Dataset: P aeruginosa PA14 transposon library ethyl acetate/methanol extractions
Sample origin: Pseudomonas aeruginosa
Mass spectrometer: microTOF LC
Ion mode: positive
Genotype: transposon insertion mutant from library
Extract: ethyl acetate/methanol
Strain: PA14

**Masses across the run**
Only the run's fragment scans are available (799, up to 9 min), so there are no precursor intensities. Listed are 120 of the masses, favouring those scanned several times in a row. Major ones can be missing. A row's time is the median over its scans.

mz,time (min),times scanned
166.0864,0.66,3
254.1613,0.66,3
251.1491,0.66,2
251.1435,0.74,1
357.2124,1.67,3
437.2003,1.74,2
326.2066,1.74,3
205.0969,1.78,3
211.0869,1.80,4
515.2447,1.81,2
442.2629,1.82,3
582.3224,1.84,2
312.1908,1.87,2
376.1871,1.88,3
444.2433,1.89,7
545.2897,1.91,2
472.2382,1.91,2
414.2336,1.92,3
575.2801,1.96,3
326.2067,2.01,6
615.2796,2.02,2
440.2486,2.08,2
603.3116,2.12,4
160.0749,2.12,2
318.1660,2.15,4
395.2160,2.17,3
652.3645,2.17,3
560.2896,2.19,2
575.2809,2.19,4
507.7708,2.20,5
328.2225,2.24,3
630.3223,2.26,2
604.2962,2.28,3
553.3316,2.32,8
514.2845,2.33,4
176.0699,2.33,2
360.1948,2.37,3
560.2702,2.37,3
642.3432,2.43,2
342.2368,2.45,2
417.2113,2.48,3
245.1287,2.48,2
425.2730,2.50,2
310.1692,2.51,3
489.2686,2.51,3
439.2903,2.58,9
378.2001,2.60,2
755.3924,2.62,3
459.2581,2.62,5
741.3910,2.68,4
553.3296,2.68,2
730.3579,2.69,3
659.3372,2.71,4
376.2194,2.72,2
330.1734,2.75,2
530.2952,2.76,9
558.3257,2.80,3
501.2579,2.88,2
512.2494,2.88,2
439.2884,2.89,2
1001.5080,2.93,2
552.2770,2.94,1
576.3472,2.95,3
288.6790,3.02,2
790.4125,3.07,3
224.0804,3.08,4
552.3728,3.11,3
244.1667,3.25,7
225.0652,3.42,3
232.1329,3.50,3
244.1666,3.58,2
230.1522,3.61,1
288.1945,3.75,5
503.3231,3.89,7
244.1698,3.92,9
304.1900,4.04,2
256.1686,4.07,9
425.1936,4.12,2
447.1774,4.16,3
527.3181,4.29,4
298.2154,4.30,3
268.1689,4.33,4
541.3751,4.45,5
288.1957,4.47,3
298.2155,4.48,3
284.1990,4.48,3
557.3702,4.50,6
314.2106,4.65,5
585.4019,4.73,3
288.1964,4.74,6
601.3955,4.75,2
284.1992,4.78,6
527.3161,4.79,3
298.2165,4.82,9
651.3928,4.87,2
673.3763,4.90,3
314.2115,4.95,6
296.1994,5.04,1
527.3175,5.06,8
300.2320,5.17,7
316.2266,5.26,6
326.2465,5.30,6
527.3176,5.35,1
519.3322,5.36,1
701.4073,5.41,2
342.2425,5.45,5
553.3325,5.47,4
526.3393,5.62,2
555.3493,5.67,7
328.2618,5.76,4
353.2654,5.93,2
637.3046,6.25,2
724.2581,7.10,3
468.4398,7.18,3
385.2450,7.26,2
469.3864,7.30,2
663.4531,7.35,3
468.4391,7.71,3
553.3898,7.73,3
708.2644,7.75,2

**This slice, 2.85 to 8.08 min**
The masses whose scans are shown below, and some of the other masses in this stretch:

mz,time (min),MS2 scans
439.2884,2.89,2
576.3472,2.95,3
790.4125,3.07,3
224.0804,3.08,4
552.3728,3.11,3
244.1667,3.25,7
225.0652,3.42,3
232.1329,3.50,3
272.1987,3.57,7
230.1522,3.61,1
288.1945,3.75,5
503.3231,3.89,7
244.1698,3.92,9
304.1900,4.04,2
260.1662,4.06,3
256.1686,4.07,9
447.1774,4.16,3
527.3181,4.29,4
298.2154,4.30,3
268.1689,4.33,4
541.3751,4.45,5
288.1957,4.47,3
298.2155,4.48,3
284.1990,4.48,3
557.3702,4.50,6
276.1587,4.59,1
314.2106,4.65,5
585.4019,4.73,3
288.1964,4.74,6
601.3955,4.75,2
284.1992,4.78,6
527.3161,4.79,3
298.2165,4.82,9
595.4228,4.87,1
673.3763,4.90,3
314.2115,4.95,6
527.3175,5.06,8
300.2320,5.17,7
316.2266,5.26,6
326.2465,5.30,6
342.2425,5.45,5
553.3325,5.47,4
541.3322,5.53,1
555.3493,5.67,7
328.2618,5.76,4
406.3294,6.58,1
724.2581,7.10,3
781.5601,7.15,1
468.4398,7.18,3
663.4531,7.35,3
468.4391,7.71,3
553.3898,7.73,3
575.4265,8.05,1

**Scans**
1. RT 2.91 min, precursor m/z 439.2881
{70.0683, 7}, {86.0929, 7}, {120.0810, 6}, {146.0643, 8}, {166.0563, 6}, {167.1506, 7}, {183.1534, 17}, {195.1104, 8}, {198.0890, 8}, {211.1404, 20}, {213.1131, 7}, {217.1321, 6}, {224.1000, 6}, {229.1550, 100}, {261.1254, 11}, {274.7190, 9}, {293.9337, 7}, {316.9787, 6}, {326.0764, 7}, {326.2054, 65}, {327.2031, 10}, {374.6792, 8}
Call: Best ion formula, uncertain: C22H39N4O5+.
Chance of each structure for C22H38N4O5 [M+H]+: CC(C)CC(N)C(=O)N1CCCC1C(=O)N1CCCC1C(=O)NC(CC(C)C)C(=O)O (7%); CCC(C)C(NC(=O)C1CCCN1C(=O)C1CCCN1C(=O)C(N)CC(C)C)C(=O)O (in silico) (5%); CCC(C)C(N)C(=O)N1CCCC1C(=O)N1CCCC1C(=O)NC(C(=O)O)C(C)CC (in silico) (3%); something else (85%)
Assigned peaks: 120.0810 C8H10N+; 211.1404 C6H19N4O4+; 217.1321 C13H17N2O+; 229.1550 C11H21N2O3+; 326.2054 C16H28N3O4+ (loss of C6H11NO)

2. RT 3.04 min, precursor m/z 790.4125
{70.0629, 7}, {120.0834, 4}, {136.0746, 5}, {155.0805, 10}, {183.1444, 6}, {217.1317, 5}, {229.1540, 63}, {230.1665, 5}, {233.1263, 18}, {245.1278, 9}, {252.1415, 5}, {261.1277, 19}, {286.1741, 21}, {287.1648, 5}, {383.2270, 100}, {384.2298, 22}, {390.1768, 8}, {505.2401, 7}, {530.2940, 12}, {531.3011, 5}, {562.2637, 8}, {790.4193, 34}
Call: [M+H]+ of C41H55N7O9; probably CCC(C)C(NC(=O)C1CCCN1C(=O)CNC(=O)C1CCCN1C(=O)C(Cc1ccccc1)NC(=O)C1CCCN1C(=O)C(N)Cc1ccc(O)cc1)C(=O)O or a near isomer.
Assigned peaks: 136.0746 C8H10NO+; 155.0805 C7H11N2O2+; 229.1540 C11H21N2O3+; 230.1665 C14H20N3+; 245.1278 C14H17N2O2+; 790.4193 precursor

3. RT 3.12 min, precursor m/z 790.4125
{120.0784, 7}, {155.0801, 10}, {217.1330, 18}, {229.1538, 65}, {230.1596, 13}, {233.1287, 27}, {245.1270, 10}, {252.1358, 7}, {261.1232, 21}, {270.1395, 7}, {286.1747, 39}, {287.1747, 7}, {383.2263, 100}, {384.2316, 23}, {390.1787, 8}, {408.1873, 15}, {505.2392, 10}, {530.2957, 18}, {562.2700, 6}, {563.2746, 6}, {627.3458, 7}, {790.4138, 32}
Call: C41H56N7O9+; most likely C41H55N7O9 as [M+H]+. No structure assigned. A better scan would help confirm this.
Chance of each structure for C41H55N7O9 [M+H]+: CCC(C)C(NC(=O)C1CCCN1C(=O)CNC(=O)C1CCCN1C(=O)C(Cc1ccccc1)NC(=O)C1CCCN1C(=O)C(N)Cc1ccc(O)cc1)C(=O)O (42%); something else (58%)
Assigned peaks: 217.1330 C13H17N2O+; 229.1538 C11H21N2O3+; 233.1287 C13H17N2O2+; 261.1232 C14H17N2O3+; 270.1395 C7H20N5O6+; 790.4138 precursor

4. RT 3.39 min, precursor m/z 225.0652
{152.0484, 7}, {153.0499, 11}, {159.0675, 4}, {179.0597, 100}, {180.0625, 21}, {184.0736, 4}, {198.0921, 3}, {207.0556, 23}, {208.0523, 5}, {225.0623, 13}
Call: [M+H]+ of C13H8N2O2, probably phenazine-1-carboxylic acid, O=C(O)c1cccc2nc3ccccc3nc12. A better scan would help confirm this.
Chance of each structure for C13H8N2O2 [M+H]+: phenazine-1-carboxylic acid, O=C(O)c1cccc2nc3ccccc3nc12 (71%); something else (29%)
Assigned peaks: 152.0484 C11H6N+ (loss of C2H3NO2); 179.0597 C12H7N2+ (loss of CH2O2); 207.0556 C13H7N2O+ (loss of H2O)

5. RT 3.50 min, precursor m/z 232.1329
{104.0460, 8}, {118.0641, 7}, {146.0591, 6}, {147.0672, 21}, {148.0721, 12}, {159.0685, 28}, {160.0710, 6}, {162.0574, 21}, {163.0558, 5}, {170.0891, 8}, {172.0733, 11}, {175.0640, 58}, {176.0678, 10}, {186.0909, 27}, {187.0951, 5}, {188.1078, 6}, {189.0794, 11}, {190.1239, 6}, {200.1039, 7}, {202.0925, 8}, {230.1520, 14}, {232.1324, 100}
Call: Best ion formula, uncertain: C14H18NO2+. A better scan would help confirm this.
Assigned peaks: 118.0641 C8H8N+ (loss of C6H10O2); 146.0591 C9H8NO+ (loss of C5H10O); 186.0909 C12H12NO+ (loss of C2H6O); 188.1078 C12H14NO+ (loss of C2H4O); 190.1239 C12H16NO+ (loss of C2H2O); 232.1324 precursor

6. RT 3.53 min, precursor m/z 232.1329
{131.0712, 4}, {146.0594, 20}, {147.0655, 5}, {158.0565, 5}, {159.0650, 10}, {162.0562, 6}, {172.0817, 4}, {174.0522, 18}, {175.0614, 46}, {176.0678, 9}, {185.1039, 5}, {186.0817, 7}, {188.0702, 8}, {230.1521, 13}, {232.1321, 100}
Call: C14H18NO2+; most likely C14H17NO2 as [M+H]+. No structure assigned. A better scan would help confirm this.
Chance of each structure for C14H17NO2 [M+H]+: 3-hydroxy-2-pentyl-1H-quinolin-4-one, CCCCCc1nc2ccccc2c(O)c1O (in silico) (6%); CCCCCc1cc(=O)c2ccc(O)cc2[nH]1 (in silico) (4%); something else (90%)
Assigned peaks: 146.0594 C9H8NO+ (loss of C5H10O); 162.0562 C9H8NO2+ (loss of C5H10); 188.0702 C11H10NO2+ (loss of C3H8); 232.1321 precursor

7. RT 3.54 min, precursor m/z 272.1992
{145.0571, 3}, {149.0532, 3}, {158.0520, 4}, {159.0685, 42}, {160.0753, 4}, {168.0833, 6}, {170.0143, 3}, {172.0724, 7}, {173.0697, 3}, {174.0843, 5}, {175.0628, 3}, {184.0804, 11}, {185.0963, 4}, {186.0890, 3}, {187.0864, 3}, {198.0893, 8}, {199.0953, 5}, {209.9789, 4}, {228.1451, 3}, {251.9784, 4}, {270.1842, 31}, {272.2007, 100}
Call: C18H26NO+; most likely C18H25NO as [M+H]+. No structure assigned.

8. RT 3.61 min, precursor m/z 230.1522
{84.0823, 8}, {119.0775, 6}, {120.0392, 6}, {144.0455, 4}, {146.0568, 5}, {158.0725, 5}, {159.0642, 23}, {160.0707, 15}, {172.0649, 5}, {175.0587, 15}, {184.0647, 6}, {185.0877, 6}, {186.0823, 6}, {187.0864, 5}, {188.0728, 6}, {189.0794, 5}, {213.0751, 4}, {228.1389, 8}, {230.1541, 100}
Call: Composition C15H20NO+; not identified further. A better scan would help confirm this.

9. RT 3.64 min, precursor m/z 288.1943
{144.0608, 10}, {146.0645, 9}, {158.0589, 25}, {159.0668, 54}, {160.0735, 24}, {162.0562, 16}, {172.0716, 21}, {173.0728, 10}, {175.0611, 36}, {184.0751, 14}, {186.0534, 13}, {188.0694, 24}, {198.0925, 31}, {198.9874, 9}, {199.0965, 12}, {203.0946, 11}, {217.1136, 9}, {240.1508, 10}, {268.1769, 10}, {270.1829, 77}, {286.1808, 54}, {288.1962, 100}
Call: Best ion formula, uncertain: C18H26NO2+. Class: Quinolines and derivatives.
Assigned peaks: 158.0589 C10H8NO+ (loss of C8H18O); 162.0562 C9H8NO2+ (loss of C9H18); 188.0694 C11H10NO2+ (loss of C7H16); 270.1829 C18H24NO+ (loss of H2O); 288.1962 precursor

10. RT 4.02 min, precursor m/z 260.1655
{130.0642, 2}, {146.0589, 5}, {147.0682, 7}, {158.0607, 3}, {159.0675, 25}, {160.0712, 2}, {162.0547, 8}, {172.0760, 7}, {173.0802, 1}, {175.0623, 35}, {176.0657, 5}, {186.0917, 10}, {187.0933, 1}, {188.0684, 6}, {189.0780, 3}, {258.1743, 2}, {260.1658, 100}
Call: Reads as calcium adduct ion (CaC15H26N+).

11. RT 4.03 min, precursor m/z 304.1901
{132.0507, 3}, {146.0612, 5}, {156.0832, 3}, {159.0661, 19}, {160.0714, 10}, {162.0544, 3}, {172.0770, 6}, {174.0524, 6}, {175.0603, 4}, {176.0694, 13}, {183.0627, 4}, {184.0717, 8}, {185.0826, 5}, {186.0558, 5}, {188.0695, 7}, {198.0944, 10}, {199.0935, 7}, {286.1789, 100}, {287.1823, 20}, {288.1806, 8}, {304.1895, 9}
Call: Best ion formula, uncertain: C18H26NO3+.
Assigned peaks: 146.0612 C9H8NO+ (loss of C9H18O2); 172.0770 C11H10NO+ (loss of C7H16O2); 176.0694 C10H10NO2+ (loss of C8H16O); 188.0695 C11H10NO2+ (loss of C7H16O); 286.1789 C18H24NO2+ (loss of H2O); 304.1895 precursor

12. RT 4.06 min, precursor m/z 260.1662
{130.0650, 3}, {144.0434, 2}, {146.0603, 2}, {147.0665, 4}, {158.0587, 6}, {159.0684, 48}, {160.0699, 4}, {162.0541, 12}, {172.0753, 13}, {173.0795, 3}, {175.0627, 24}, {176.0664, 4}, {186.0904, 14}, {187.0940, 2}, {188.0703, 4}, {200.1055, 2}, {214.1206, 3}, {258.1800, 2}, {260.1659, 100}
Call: Reads as calcium adduct ion (CaC15H26N+).

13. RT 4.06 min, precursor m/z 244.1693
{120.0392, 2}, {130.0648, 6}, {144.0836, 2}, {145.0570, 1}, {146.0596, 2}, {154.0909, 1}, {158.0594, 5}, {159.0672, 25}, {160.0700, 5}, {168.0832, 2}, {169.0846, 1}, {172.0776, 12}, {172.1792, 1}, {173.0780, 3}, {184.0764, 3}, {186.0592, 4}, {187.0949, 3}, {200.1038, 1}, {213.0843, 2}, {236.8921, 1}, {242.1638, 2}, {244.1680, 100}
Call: [M+H]+ of C16H21NO; best candidate, uncertain: HHQ, CCCCCCCc1cc(=O)c2ccccc2[nH]1. A better scan would help confirm this.
Chance of each structure for C16H21NO [M+H]+: HHQ, CCCCCCCc1cc(=O)c2ccccc2[nH]1 (69%); something else (31%)
Assigned peaks: 130.0648 C9H8N+ (loss of C7H14O); 146.0596 C9H8NO+ (loss of C7H14); 158.0594 C10H8NO+ (loss of C6H14); 172.0776 C11H10NO+ (loss of C5H12)

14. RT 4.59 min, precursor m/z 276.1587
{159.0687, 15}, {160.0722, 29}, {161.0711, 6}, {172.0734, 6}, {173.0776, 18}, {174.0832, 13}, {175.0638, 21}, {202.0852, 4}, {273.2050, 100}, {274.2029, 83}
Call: Best ion formula, uncertain: C16H22NO3+. Some main peaks are unassigned, so the spectrum may be mixed.

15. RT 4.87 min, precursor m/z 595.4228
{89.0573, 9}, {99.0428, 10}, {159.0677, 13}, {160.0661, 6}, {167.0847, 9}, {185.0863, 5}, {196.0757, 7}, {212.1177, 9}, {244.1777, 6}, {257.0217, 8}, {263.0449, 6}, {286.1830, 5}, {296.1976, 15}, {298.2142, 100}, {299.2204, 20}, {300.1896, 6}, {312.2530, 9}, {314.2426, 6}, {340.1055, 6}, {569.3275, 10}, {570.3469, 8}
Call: Best ion formula, uncertain: C40H55N2O2+. Another ion of the same compound would help confirm this.
Assigned peaks: 99.0428 C5H7O2+; 167.0847 C13H11+; 196.0757 C13H10NO+; 286.1830 C18H24NO2+; 296.1976 C20H26NO+; 298.2142 C20H28NO+

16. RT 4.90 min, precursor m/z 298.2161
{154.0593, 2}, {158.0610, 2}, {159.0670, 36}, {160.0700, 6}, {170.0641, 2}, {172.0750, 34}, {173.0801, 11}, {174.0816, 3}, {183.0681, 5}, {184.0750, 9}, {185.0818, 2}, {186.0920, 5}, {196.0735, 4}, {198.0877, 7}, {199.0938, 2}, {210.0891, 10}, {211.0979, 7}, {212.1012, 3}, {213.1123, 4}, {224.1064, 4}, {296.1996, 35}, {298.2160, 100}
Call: [M+H]+ of C20H27NO; a weak lead is CCCCCCCCC=CCc1cc(=O)c2ccccc2[nH]1 or something close to it.

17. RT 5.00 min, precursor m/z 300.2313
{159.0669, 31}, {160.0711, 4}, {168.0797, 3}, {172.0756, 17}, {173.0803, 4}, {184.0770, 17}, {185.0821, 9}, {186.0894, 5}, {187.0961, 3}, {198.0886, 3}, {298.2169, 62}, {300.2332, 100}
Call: Composition C20H30NO+; not identified further.

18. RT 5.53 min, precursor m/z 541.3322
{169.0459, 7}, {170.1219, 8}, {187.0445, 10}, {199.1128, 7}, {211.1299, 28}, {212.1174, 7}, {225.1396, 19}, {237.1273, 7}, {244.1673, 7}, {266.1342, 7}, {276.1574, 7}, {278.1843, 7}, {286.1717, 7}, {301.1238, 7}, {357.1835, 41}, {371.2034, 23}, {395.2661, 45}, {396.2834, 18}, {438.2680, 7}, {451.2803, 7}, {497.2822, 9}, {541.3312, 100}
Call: Best ion formula, uncertain: C27H50NaO9+. A better scan would help confirm this.
Assigned peaks: 169.0459 C6H10NaO4+; 187.0445 C4H11O8+; 199.1128 C14H15O+; 211.1299 C10H20NaO3+; 301.1238 C12H22NaO7+; 395.2661 C19H39O8+ (loss of C8H11NaO); 541.3312 precursor

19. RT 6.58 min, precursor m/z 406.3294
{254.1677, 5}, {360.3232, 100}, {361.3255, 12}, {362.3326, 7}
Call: Best ion formula, uncertain: C25H44NO3+. A better scan would help confirm this.
Assigned peaks: 360.3232 C24H42NO+ (loss of CH2O2)

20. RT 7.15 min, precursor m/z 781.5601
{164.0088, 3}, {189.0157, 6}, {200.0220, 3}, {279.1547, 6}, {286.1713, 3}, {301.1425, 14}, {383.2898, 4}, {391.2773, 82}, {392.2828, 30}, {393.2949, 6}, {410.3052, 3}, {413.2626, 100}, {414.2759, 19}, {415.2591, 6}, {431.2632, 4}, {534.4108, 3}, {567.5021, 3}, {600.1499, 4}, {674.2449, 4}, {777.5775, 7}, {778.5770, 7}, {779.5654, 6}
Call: Best ion formula, uncertain: C48H77O8+. Another ion of the same compound would help confirm this. Some main peaks are unassigned, so the spectrum may be mixed.

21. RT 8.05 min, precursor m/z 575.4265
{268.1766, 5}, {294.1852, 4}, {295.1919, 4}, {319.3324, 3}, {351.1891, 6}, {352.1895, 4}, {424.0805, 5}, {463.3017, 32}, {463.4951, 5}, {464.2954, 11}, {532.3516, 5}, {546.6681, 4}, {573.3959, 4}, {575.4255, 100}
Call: C33H60NaO6+; most likely C33H60O6 as [M+Na]+. No structure assigned. A better scan would help confirm this.
Chance of each structure for C33H60O6 [M+Na]+: tris(2-ethylhexyl) cyclohexane-1,2,4-tricarboxylate, CCCCC(CC)COC(=O)C1CCC(C(=O)OCC(CC)CCCC)C(C(=O)OCC(CC)CCCC)C1 (19%); tris(2-ethylhexyl) cyclohexane-1,3,5-tricarboxylate, CCCCC(CC)COC(=O)C1CC(C(=O)OCC(CC)CCCC)CC(C(=O)OCC(CC)CCCC)C1 (6%); something else (75%)
Assigned peaks: 295.1919 C17H27O4+; 463.3017 C25H44NaO6+ (loss of C8H16); 575.4255 precursor

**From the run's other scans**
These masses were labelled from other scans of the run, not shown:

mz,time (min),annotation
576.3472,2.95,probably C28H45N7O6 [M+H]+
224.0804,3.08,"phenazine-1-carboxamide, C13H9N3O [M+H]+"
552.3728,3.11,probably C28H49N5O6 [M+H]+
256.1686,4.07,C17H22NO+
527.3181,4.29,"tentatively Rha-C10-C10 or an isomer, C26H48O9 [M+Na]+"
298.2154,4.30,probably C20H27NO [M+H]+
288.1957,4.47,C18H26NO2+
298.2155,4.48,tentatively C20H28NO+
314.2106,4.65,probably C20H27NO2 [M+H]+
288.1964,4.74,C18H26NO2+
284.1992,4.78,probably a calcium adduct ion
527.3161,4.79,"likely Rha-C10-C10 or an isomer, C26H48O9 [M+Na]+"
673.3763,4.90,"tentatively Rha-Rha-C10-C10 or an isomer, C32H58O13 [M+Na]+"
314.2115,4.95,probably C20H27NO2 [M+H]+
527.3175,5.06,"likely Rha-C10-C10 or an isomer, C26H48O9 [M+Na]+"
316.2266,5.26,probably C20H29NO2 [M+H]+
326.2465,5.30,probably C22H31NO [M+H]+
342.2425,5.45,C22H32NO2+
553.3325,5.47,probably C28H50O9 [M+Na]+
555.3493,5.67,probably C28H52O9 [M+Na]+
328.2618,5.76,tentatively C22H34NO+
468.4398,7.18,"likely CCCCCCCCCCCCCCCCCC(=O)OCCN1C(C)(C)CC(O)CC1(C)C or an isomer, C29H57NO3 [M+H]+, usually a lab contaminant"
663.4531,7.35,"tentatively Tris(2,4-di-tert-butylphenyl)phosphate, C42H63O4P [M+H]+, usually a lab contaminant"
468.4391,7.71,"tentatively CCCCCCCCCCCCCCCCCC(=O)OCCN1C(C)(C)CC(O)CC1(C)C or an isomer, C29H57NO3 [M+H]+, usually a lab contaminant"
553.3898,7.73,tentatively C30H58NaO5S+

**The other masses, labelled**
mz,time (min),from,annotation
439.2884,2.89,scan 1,tentatively C22H39N4O5+
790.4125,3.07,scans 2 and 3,"likely CCC(C)C(NC(=O)C1CCCN1C(=O)CNC(=O)C1CCCN1C(=O)C(Cc1ccccc1)NC(=O)C1CCCN1C(=O)C(N)Cc1ccc(O)cc1)C(=O)O or an isomer, C41H55N7O9 [M+H]+"
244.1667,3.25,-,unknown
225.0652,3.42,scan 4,"likely phenazine-1-carboxylic acid, C13H8N2O2 [M+H]+"
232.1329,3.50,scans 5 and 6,probably C14H17NO2 [M+H]+
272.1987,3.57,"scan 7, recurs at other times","probably C18H25NO [M+H]+ (perhaps background, or a peak's tail)"
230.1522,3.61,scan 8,probably C15H20NO+
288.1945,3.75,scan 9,tentatively C18H26NO2+
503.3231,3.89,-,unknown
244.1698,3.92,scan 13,"tentatively HHQ, C16H21NO [M+H]+"
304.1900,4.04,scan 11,tentatively C18H26NO3+
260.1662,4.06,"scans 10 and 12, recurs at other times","probably a calcium adduct ion (perhaps background, or a peak's tail)"
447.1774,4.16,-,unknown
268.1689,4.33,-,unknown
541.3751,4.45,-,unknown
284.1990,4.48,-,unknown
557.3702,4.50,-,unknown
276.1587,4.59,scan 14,tentatively C16H22NO3+ (the spectrum may be mixed)
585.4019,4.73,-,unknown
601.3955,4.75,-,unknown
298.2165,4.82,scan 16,"tentatively CCCCCCCCC=CCc1cc(=O)c2ccccc2[nH]1 or an isomer, C20H27NO [M+H]+"
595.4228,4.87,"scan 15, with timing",probably [2M+H]+ of the molecule that gives 298.2165 (tentatively CCCCCCCCC=CCc1cc(=O)c2ccccc2[nH]1 or an isomer)
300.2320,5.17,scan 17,probably C20H30NO+
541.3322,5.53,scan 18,tentatively C27H50NaO9+
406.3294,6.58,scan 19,tentatively C25H44NO3+
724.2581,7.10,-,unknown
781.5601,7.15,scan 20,tentatively C48H77O8+ (the spectrum may be mixed)
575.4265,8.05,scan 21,probably C33H60O6 [M+Na]+

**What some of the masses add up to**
- At 4.82 min, 2 masses probably come from one molecule, tentatively CCCCCCCCC=CCc1cc(=O)c2ccccc2[nH]1 or an isomer (C20H27NO): 298.2165 [M+H]+ and 595.4228 [2M+H]+.